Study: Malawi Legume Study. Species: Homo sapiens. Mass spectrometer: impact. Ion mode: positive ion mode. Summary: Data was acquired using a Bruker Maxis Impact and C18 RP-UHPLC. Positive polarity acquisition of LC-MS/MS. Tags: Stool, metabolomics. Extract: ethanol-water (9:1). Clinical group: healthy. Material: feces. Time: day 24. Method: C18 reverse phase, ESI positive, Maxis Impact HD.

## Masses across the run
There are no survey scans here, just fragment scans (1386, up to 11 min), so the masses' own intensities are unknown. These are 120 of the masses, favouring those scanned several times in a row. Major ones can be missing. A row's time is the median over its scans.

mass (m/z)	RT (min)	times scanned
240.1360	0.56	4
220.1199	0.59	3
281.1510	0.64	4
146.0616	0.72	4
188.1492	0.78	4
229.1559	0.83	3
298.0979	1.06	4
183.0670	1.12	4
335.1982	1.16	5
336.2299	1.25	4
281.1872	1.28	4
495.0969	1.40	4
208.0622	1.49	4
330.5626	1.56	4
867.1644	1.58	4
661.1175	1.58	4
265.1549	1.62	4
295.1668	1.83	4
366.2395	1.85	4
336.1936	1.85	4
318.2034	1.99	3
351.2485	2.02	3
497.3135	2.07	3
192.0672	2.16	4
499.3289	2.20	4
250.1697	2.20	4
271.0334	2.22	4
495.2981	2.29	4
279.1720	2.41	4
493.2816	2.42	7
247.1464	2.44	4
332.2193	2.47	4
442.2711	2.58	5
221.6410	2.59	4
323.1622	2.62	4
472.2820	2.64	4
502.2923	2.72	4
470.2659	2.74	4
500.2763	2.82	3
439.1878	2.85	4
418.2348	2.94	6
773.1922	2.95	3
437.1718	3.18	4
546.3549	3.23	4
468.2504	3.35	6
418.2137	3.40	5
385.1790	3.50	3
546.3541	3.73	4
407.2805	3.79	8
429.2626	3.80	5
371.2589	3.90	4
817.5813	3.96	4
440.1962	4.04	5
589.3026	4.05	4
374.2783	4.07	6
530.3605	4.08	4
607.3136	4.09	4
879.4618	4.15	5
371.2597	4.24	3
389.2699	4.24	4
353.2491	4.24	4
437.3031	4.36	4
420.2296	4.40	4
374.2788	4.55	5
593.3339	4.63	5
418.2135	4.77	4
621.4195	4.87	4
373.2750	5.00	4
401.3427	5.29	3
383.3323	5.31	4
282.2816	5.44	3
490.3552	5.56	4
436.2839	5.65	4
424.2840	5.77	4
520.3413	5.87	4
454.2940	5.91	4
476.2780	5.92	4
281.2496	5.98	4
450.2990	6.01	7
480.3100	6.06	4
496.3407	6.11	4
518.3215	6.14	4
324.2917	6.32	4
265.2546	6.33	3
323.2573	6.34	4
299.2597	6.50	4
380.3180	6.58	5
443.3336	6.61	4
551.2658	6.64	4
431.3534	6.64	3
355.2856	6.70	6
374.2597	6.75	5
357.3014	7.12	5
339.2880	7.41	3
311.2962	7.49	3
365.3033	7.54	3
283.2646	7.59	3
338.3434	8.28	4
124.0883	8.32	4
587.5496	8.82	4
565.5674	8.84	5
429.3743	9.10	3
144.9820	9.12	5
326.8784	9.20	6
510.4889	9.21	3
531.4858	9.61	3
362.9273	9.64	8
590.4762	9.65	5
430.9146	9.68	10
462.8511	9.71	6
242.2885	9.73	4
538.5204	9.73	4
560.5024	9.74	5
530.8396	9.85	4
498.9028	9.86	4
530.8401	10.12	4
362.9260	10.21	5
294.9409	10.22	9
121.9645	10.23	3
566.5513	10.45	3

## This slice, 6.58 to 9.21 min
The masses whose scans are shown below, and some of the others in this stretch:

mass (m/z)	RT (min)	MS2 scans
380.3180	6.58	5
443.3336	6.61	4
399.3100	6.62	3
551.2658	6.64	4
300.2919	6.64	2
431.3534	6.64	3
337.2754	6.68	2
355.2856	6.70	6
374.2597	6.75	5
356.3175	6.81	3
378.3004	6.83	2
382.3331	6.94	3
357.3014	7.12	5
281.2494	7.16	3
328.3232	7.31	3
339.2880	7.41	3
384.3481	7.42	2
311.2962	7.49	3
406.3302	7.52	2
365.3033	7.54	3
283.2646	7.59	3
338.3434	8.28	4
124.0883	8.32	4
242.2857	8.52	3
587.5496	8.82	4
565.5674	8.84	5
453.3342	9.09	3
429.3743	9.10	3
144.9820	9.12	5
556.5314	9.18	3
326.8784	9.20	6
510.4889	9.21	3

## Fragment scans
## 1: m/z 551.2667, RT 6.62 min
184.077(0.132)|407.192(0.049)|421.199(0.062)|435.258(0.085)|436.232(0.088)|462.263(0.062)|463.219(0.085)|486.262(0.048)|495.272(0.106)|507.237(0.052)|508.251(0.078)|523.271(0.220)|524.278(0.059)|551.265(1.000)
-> Mass differences fit CO to 523.271.

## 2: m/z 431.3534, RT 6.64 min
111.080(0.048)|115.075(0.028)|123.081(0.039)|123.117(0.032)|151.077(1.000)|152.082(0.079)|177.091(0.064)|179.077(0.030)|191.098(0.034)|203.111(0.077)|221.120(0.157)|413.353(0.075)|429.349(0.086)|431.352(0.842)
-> Ion formula probably C28H47O3+.
Peaks:
  m/z 111.080 C7H11O+
  m/z 151.077 C9H11O2+
  m/z 177.091 C11H13O2+
  m/z 221.120 C13H17O3+

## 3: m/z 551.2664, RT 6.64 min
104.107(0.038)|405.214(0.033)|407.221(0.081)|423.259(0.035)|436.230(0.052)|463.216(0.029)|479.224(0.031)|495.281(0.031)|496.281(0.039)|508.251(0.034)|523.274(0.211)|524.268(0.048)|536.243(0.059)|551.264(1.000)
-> Mass differences fit CO to 523.274. Small ions: 104.107 C5H14NO+. Commonly read as 104.107 (choline), though other structures fit.

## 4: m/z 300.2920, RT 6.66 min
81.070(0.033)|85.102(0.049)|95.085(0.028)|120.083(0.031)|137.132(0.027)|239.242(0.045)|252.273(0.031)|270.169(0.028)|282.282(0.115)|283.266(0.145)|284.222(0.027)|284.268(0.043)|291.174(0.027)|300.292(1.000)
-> [M+H]+ of C18H37NO2; a weak lead is Palmitoylethanolamide, CCCCCCCCCCCCCCCC(=O)NCCO or something close to it.

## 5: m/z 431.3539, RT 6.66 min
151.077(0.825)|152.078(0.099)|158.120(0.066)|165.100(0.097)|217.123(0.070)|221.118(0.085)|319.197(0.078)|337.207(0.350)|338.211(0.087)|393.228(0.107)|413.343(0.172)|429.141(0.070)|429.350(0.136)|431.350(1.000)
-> Ion formula probably C28H47O3+.
Peaks:
  m/z 151.077 C9H11O2+
  m/z 217.123 C14H17O2+
  m/z 221.118 C13H17O3+
  m/z 413.343 C28H45O2+ (loss of H2O)
  m/z 431.350 C28H47O3+ (precursor)

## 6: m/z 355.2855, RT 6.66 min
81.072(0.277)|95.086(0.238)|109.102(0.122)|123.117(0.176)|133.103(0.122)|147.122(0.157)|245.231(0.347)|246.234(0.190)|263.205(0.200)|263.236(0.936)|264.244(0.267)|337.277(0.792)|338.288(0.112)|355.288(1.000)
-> A weak lead: MG 18:2, C21H38O4, [M+H]+.
Peaks:
  m/z 81.072 C6H9+
  m/z 95.086 C7H11+
  m/z 109.102 C8H13+
  m/z 123.117 C9H15+
  m/z 133.103 C10H13+
  m/z 263.236 C18H31O+ (loss of C3H8O3)
  m/z 337.277 C21H37O3+ (loss of H2O)
  m/z 355.288 C21H39O4+ (precursor)

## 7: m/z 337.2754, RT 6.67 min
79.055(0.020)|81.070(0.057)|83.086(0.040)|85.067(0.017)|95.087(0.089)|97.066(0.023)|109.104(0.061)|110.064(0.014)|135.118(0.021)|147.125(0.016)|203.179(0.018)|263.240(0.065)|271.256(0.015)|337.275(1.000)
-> Appears at about the same time as scan 6, and together they fit one molecule, C21H38O4, as [M+H]+ there and [M+H-H2O]+ here. That would make the ion C21H37O3+.
Peaks:
  m/z 79.055 C6H7+
  m/z 81.070 C6H9+
  m/z 83.086 C6H11+
  m/z 85.067 C5H9O+
  m/z 95.087 C7H11+
  m/z 97.066 C6H9O+
  m/z 135.118 C10H15+
  m/z 203.179 C15H23+
  m/z 263.240 C18H31O+ (loss of C3H6O2)
  m/z 337.275 C21H37O3+ (precursor)
Chance of each structure for C21H36O3 [M+H]+:
  5% oxiran-2-ylmethyl (9Z,12Z)-octadeca-9,12-dienoate, CCCCCC=CCC=CCCCCCCCC(=O)OCC1CO1
  5% Pregnanetriol, CC(O)C1(O)CCC2C3CCC4CC(O)CCC4(C)C3CCC21C
  90% something else

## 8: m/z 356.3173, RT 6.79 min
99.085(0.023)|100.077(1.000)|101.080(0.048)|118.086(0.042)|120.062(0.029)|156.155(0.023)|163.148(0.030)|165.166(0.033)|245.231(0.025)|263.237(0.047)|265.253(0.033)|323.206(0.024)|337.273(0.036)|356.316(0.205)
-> C21H42NO3+; most likely C21H41NO3 as [M+H]+. No structure assigned.
Peaks:
  m/z 100.077 C5H10NO+
  m/z 118.086 C5H12NO2+
  m/z 263.237 C18H31O+
  m/z 356.316 C21H42NO3+ (precursor)

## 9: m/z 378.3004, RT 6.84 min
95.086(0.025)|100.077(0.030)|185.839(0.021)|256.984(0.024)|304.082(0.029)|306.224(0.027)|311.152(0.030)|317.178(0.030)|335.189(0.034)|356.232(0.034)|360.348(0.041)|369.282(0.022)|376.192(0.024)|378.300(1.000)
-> Appears at about the same time as scan 8, and together they fit one molecule, C21H41NO3, as [M+H]+ there and [M+Na]+ here. The ion is then C21H41NNaO3+.

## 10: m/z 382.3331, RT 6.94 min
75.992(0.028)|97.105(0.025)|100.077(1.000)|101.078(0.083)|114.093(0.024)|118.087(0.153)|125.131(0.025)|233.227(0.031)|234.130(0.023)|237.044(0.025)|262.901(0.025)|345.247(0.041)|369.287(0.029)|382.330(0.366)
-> Ion formula probably C23H44NO3+. A better scan would help confirm this.
Peaks:
  m/z 100.077 C5H10NO+
  m/z 118.087 C5H12NO2+
  m/z 382.330 C23H44NO3+ (precursor)

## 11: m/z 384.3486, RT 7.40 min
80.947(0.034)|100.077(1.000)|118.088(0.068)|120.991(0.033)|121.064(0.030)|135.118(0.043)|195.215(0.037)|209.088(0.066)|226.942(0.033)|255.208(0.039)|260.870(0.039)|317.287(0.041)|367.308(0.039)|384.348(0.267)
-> C23H46NO3+; most likely C23H45NO3 as [M+H]+. No structure assigned.
Peaks:
  m/z 100.077 C5H10NO+
  m/z 118.088 C5H12NO2+
  m/z 135.118 C10H15+
  m/z 317.287 C22H37O+
  m/z 384.348 C23H46NO3+ (precursor)
Chance of each structure for C23H45NO3 [M+H]+:
  10% N-Stearoyl valine, CCCCCCCCCCCCCCCCCC(=O)NC(C(=O)O)C(C)C
  90% something else

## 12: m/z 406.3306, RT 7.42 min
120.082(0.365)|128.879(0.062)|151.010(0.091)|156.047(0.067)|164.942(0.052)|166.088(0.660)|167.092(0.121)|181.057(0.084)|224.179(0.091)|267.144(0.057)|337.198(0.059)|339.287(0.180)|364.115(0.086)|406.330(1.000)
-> Ion formula probably C25H44NO3+. A better scan would help confirm this.
Peaks:
  m/z 120.082 C8H10N+
  m/z 166.088 C9H12NO2+
  m/z 406.330 C25H44NO3+ (precursor)
Chance of each structure for C25H43NO3 [M+H]+:
  18% Minaxolone, CCOC1CC2(C)C(CCC3C4CCC(C(C)=O)C4(C)CC(N(C)C)C32)CC1O
  3% 2-(2-hydroxyhexadecylamino)-3-phenylpropanoic acid, CCCCCCCCCCCCCCC(O)CNC(Cc1ccccc1)C(=O)O
  79% something else

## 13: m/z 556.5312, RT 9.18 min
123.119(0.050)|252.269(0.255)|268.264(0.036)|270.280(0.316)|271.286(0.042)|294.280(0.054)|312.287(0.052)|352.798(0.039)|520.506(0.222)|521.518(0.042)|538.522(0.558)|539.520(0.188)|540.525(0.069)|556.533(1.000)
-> C34H70NO4+; most likely C34H69NO4 as [M+H]+. No structure assigned.
Peaks:
  m/z 123.119 C9H15+
  m/z 252.269 C17H34N+
  m/z 268.264 C17H34NO+
  m/z 270.280 C17H36NO+
  m/z 294.280 C19H36NO+
  m/z 520.506 C34H66NO2+ (loss of 2 H2O)
  m/z 538.522 C34H68NO3+ (loss of H2O)
  m/z 556.533 C34H70NO4+ (precursor)

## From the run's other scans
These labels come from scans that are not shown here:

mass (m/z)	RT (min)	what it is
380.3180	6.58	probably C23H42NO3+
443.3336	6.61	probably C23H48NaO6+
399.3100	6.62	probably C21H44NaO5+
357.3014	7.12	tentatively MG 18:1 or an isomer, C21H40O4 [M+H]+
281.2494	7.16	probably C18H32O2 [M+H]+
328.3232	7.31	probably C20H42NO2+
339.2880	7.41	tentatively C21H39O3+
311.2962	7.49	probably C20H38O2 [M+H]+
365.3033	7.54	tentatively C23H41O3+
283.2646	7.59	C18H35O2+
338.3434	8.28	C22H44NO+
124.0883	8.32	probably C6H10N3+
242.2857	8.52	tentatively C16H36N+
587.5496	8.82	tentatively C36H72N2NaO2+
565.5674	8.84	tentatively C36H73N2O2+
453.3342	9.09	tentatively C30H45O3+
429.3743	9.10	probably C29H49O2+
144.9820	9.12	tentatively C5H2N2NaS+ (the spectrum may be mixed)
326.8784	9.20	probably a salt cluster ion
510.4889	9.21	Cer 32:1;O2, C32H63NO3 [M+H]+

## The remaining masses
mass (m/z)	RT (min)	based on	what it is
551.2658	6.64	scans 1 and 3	not assigned
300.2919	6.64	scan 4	tentatively Palmitoylethanolamide or an isomer, C18H37NO2 [M+H]+
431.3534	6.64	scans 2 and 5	tentatively C28H47O3+
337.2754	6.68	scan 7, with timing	probably [M+H-H2O]+ of the molecule that gives 355.2856 (tentatively MG 18:2)
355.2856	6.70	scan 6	tentatively MG 18:2, C21H38O4 [M+H]+
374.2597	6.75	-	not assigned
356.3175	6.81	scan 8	probably C21H41NO3 [M+H]+
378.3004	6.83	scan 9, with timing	probably [M+Na]+ of the molecule that gives 356.3175 (C21H41NO3)
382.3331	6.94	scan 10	tentatively C23H44NO3+
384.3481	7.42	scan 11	probably C23H45NO3 [M+H]+
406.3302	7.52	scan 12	tentatively C25H44NO3+
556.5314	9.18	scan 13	probably C34H69NO4 [M+H]+

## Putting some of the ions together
- At 6.70 min, 2 masses probably come from one molecule, tentatively MG 18:2 (C21H38O4): 355.2856 [M+H]+ and 337.2754 [M+H-H2O]+.
- At 6.81 min, 2 masses probably come from one molecule, C21H41NO3: 356.3175 [M+H]+ and 378.3004 [M+Na]+.